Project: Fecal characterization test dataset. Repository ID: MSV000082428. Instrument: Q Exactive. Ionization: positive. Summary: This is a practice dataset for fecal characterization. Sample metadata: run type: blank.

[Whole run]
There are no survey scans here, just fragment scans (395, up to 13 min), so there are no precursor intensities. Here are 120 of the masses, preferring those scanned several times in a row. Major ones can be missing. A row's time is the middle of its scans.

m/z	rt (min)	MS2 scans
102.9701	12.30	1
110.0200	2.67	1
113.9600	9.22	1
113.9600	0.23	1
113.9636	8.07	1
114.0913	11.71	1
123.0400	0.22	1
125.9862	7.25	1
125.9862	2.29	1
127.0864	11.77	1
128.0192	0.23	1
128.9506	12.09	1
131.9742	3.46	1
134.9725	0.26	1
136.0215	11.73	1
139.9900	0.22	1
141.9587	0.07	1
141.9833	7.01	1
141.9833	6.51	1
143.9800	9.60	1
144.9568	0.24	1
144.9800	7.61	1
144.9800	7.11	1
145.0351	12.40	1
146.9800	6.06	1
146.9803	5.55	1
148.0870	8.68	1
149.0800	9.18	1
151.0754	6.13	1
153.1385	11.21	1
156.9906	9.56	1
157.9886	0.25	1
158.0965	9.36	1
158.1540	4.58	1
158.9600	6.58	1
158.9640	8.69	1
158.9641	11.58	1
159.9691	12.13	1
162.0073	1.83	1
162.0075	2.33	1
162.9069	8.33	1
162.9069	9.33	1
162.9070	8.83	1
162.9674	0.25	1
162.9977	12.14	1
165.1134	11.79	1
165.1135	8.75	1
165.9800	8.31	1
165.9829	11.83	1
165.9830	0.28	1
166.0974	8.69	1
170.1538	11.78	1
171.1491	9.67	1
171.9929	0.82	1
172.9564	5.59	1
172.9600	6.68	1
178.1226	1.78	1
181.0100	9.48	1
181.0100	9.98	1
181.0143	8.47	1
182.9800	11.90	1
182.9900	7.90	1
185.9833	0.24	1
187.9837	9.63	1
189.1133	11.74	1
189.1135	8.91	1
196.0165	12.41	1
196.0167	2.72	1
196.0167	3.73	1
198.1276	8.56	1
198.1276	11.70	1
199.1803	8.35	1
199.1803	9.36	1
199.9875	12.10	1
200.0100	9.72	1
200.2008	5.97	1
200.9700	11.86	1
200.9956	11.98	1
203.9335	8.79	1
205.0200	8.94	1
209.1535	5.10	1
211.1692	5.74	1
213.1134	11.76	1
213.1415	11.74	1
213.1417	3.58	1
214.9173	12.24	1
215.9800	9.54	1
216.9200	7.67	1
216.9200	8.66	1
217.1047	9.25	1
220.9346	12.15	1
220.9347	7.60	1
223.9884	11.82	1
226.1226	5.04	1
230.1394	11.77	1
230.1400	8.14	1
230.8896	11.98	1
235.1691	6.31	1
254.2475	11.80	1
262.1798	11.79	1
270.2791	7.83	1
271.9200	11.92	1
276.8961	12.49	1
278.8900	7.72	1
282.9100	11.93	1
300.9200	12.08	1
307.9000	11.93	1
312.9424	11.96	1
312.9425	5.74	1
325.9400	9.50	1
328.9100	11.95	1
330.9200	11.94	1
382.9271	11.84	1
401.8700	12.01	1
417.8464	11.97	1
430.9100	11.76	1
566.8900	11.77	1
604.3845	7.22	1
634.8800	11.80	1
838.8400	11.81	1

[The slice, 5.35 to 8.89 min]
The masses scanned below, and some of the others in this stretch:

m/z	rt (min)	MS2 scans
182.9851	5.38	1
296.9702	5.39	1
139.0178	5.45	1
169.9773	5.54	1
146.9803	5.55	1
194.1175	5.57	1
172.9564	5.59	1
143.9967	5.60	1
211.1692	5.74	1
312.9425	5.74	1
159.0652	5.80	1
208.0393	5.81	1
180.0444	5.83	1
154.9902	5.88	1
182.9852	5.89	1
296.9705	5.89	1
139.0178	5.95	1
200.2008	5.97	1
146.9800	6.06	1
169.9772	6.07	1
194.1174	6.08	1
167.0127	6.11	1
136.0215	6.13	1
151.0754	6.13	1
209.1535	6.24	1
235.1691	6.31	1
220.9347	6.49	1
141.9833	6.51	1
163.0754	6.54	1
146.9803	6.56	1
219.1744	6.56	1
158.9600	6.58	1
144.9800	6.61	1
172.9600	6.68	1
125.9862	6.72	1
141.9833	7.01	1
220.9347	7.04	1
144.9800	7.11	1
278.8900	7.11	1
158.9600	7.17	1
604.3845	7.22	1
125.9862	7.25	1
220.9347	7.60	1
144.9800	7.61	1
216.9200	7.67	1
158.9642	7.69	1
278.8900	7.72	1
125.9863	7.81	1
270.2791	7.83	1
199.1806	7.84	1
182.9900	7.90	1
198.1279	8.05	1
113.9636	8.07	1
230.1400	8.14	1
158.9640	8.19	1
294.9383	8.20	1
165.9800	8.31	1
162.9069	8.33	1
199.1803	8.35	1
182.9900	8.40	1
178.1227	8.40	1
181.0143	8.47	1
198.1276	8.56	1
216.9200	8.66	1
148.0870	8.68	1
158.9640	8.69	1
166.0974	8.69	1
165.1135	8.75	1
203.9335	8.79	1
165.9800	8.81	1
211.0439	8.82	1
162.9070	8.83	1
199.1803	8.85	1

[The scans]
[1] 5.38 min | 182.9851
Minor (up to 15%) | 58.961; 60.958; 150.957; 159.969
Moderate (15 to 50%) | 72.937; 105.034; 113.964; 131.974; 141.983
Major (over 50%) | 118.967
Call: Likely inorganic or metal-containing ion.

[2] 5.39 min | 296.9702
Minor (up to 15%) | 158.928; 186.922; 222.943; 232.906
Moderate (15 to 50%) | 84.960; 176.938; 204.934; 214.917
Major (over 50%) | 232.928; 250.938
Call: Likely inorganic or metal-containing ion.

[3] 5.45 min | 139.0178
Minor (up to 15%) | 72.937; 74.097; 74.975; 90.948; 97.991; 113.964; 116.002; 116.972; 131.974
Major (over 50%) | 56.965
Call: Likely inorganic or metal-containing ion.

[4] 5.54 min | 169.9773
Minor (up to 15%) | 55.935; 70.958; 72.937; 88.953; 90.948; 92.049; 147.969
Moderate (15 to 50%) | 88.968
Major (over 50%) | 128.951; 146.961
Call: Likely inorganic or metal-containing ion.

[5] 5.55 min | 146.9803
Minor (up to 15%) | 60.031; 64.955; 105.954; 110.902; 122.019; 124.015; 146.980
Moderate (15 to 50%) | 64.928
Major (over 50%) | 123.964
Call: Likely inorganic or metal-containing ion. A better scan would help confirm this.

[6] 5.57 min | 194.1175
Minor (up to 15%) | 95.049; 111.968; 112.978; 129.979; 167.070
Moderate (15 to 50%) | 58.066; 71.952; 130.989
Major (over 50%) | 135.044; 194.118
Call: Likely formula C11H16NO2 ([M]+, ion C11H16NO2+).

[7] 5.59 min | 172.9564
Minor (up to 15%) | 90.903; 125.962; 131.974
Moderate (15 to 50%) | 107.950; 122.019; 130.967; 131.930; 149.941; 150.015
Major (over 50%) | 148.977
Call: Likely inorganic or metal-containing ion.

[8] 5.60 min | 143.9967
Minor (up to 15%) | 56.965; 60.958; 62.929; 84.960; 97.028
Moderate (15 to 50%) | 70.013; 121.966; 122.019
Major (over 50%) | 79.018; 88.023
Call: No confident formula. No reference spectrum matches.

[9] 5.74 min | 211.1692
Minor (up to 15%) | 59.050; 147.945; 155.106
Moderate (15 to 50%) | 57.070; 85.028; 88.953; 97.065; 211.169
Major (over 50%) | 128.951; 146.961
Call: Likely formula C13H22O2 ([M+H]+, ion C13H23O2+). Some main peaks are unassigned, so the spectrum may be mixed.

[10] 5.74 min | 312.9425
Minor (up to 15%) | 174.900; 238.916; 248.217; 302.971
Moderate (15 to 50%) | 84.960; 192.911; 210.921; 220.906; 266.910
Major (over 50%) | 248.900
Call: Likely inorganic or metal-containing ion.

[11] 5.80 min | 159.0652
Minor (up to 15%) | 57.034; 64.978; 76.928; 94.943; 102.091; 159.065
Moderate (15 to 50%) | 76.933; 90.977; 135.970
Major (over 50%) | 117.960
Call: Likely inorganic or metal-containing ion.

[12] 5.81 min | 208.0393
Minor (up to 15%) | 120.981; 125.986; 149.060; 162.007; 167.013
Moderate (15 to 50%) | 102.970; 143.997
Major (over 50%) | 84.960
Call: Probably not a sample metabolite as such: calcium adduct ion, CaC7H10N3O2+.

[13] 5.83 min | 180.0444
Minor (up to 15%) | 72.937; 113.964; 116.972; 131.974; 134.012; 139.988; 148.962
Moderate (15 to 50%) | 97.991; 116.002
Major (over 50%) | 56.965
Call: Probably not a sample metabolite as such: calcium adduct ion, CaC6H10N3O+.

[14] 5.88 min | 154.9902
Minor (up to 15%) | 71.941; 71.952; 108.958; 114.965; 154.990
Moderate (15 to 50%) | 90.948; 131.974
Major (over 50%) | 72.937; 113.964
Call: Likely inorganic or metal-containing ion.

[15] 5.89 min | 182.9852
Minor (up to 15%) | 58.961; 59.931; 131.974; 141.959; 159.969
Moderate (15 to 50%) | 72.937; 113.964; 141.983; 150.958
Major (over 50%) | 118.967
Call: Likely inorganic or metal-containing ion.

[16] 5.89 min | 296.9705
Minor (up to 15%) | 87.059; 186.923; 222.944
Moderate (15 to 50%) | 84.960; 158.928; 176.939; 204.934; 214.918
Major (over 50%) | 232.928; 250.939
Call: Likely inorganic or metal-containing ion.

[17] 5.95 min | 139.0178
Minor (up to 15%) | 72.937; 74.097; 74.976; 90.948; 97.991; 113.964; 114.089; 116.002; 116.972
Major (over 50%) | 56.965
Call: Likely inorganic or metal-containing ion.

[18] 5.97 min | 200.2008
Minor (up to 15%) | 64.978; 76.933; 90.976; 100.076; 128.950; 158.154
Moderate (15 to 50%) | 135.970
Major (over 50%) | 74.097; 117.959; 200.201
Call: Likely formula C12H25NO ([M+H]+, ion C12H26NO+).

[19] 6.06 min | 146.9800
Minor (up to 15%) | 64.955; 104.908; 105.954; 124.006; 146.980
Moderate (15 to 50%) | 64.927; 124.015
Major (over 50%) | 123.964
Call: Likely inorganic or metal-containing ion. A better scan would help confirm this.

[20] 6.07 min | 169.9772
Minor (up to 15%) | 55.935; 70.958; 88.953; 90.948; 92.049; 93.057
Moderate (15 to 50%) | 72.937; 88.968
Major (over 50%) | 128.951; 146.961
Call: Likely inorganic or metal-containing ion.

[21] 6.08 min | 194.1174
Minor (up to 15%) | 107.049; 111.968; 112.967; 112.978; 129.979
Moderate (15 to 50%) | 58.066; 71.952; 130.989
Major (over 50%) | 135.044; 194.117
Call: Likely formula C11H16NO2 ([M]+, ion C11H16NO2+).

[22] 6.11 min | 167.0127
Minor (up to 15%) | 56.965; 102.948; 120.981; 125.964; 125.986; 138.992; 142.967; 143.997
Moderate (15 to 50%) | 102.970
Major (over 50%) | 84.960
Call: Likely inorganic or metal-containing ion.

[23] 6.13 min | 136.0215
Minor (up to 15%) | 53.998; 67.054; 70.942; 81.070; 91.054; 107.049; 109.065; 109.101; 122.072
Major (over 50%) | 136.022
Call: No confident formula. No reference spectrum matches.

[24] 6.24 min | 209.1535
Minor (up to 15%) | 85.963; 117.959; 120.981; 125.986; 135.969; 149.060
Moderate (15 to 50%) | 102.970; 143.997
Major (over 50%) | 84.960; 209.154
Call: The ion is C13H21O2+. A better scan would help confirm this. Some main peaks are unassigned, so the spectrum may be mixed.

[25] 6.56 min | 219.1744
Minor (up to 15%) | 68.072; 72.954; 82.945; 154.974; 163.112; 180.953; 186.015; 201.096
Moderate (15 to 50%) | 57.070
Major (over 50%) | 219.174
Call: Likely formula C15H22O ([M+H]+, ion C15H23O+).
Chance of each structure:
3,5-Di-tert-butylbenzaldehyde, CC(C)(C)c1cc(C=O)cc(C(C)(C)C)c1 as [M+H]+ 30%
3,5-Di-tert-butyl-4-hydroxybenzyl alcohol, CC(C)(C)c1cc(CO)cc(C(C)(C)C)c1O as [M+H-H2O]+ 4%
1-(4-tert-butylphenyl)-2,2-dimethylpropan-1-one, CC(C)(C)C(=O)c1ccc(C(C)(C)C)cc1 as [M+H]+ 4%
something else 62%
Annotated peaks:
219.174 = precursor
163.112 = C11H15O+
57.070 = C4H9+

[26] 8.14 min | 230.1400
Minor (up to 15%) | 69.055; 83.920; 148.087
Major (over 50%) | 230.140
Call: Best ion formula, uncertain: C12H16N5+. A better scan would help confirm this.

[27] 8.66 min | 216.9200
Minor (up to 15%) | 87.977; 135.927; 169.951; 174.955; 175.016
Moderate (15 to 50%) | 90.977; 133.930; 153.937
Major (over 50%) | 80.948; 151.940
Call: Likely inorganic or metal-containing ion.

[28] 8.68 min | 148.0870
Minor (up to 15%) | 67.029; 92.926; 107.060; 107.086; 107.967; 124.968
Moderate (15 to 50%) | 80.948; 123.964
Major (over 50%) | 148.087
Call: Best ion formula, uncertain: C8H10N3+. A better scan would help confirm this.

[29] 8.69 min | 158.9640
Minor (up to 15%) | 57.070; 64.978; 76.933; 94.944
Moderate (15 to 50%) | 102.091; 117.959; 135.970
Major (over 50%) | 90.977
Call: Likely salt cluster ion.

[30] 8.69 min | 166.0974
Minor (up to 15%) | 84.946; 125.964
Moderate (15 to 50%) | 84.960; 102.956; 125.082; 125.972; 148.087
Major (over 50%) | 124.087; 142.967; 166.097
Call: Likely formula C8H11N3O ([M+H]+, ion C8H12N3O+).

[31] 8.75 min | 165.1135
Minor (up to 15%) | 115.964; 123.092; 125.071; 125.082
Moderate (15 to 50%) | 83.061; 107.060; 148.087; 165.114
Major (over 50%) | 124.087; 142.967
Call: Best ion formula, uncertain: C8H13N4+.
Annotated peaks:
165.114 = precursor
148.087 = C8H10N3+
125.082 = C5H9N4+
124.087 = C6H10N3+
123.092 = C7H11N2+
107.060 = C6H7N2+
83.061 = C4H7N2+

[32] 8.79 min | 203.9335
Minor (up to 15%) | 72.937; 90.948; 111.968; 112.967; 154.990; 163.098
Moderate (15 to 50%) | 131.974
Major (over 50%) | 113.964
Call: Likely inorganic or metal-containing ion.

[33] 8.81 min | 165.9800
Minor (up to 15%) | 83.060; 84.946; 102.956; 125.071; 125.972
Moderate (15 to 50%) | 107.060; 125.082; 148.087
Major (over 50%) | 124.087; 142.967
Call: No confident formula. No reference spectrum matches.

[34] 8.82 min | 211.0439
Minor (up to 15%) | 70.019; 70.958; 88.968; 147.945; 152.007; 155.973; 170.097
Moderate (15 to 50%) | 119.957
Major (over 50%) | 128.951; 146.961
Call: Likely inorganic or metal-containing ion.

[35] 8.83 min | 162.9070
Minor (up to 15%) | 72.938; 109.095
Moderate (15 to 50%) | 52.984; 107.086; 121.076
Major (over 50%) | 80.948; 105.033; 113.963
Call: Likely inorganic or metal-containing ion.

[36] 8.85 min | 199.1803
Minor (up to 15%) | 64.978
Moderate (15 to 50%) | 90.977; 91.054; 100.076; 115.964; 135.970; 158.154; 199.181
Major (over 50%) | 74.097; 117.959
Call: Best ion formula, uncertain: C11H23N2O+.
Chance of each structure for C11H22N2O [M+H]+:
3-cyclohexyl-1,1-diethylurea, CCN(CC)C(=O)NC1CCCCC1 49%
something else 51%
Annotated peaks:
199.181 = precursor
158.154 = C9H20NO+
100.076 = C5H10NO+
91.054 = C7H7+
74.097 = C4H12N+

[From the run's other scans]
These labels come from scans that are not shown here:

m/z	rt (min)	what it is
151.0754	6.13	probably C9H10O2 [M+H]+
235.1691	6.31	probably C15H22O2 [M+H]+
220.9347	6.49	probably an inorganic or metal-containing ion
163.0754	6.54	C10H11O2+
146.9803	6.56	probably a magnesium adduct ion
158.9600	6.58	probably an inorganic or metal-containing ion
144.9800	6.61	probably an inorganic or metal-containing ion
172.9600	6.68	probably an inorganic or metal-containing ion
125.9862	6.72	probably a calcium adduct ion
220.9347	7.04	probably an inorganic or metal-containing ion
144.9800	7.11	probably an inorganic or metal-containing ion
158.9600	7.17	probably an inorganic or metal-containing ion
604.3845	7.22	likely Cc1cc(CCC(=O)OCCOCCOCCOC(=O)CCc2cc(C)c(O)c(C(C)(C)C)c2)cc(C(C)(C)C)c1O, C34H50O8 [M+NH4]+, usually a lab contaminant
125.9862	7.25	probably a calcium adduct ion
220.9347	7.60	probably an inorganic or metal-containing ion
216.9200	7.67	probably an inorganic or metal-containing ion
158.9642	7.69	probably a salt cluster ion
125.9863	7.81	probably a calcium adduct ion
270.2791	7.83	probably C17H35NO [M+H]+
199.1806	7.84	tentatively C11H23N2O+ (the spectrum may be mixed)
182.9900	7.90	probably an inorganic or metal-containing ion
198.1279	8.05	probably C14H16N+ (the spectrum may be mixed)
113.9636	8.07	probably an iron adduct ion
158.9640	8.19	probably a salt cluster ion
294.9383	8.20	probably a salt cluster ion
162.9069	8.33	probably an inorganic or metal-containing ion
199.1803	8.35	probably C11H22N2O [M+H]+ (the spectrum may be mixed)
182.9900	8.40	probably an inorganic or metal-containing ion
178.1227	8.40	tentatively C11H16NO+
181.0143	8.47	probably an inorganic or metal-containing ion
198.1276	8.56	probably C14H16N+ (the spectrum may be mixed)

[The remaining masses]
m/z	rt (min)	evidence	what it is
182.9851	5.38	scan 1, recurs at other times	probably an inorganic or metal-containing ion (perhaps background, or a peak's tail)
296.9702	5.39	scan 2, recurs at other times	probably an inorganic or metal-containing ion (perhaps background, or a peak's tail)
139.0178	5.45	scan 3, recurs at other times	probably an inorganic or metal-containing ion (perhaps background, or a peak's tail)
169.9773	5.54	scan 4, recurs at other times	probably an inorganic or metal-containing ion (perhaps background, or a peak's tail)
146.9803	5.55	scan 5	probably an inorganic or metal-containing ion
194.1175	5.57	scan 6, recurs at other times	probably C11H16NO2 [M]+ (perhaps background, or a peak's tail)
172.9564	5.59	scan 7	probably an inorganic or metal-containing ion
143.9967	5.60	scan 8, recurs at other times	unassigned (perhaps background, or a peak's tail)
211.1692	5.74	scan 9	probably C13H22O2 [M+H]+ (the spectrum may be mixed)
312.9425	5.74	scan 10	probably an inorganic or metal-containing ion
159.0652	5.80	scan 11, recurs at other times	probably an inorganic or metal-containing ion (perhaps background, or a peak's tail)
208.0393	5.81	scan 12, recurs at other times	probably a calcium adduct ion (perhaps background, or a peak's tail)
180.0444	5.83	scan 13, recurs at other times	probably a calcium adduct ion (perhaps background, or a peak's tail)
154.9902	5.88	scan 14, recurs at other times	probably an inorganic or metal-containing ion (perhaps background, or a peak's tail)
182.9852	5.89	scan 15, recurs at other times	probably an inorganic or metal-containing ion (perhaps background, or a peak's tail)
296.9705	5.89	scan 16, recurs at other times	probably an inorganic or metal-containing ion (perhaps background, or a peak's tail)
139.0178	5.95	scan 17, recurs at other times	probably an inorganic or metal-containing ion (perhaps background, or a peak's tail)
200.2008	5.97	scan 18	probably C12H25NO [M+H]+
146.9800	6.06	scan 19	probably an inorganic or metal-containing ion
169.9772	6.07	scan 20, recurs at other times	probably an inorganic or metal-containing ion (perhaps background, or a peak's tail)
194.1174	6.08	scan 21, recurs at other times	probably C11H16NO2 [M]+ (perhaps background, or a peak's tail)
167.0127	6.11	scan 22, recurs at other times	probably an inorganic or metal-containing ion (perhaps background, or a peak's tail)
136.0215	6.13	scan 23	unassigned
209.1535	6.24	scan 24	probably C13H21O2+ (the spectrum may be mixed)
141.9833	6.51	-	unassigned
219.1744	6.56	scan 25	probably C15H22O [M+H]+
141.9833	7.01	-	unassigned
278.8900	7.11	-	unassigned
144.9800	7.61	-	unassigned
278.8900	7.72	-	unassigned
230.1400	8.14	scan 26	tentatively C12H16N5+
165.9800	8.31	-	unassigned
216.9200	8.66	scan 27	probably an inorganic or metal-containing ion
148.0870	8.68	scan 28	tentatively C8H10N3+
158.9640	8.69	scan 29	probably a salt cluster ion
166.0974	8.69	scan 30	probably C8H11N3O [M+H]+
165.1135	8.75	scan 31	tentatively C8H13N4+
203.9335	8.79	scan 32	probably an inorganic or metal-containing ion
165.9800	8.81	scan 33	unassigned
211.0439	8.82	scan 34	probably an inorganic or metal-containing ion
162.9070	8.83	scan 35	probably an inorganic or metal-containing ion
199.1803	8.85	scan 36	tentatively C11H23N2O+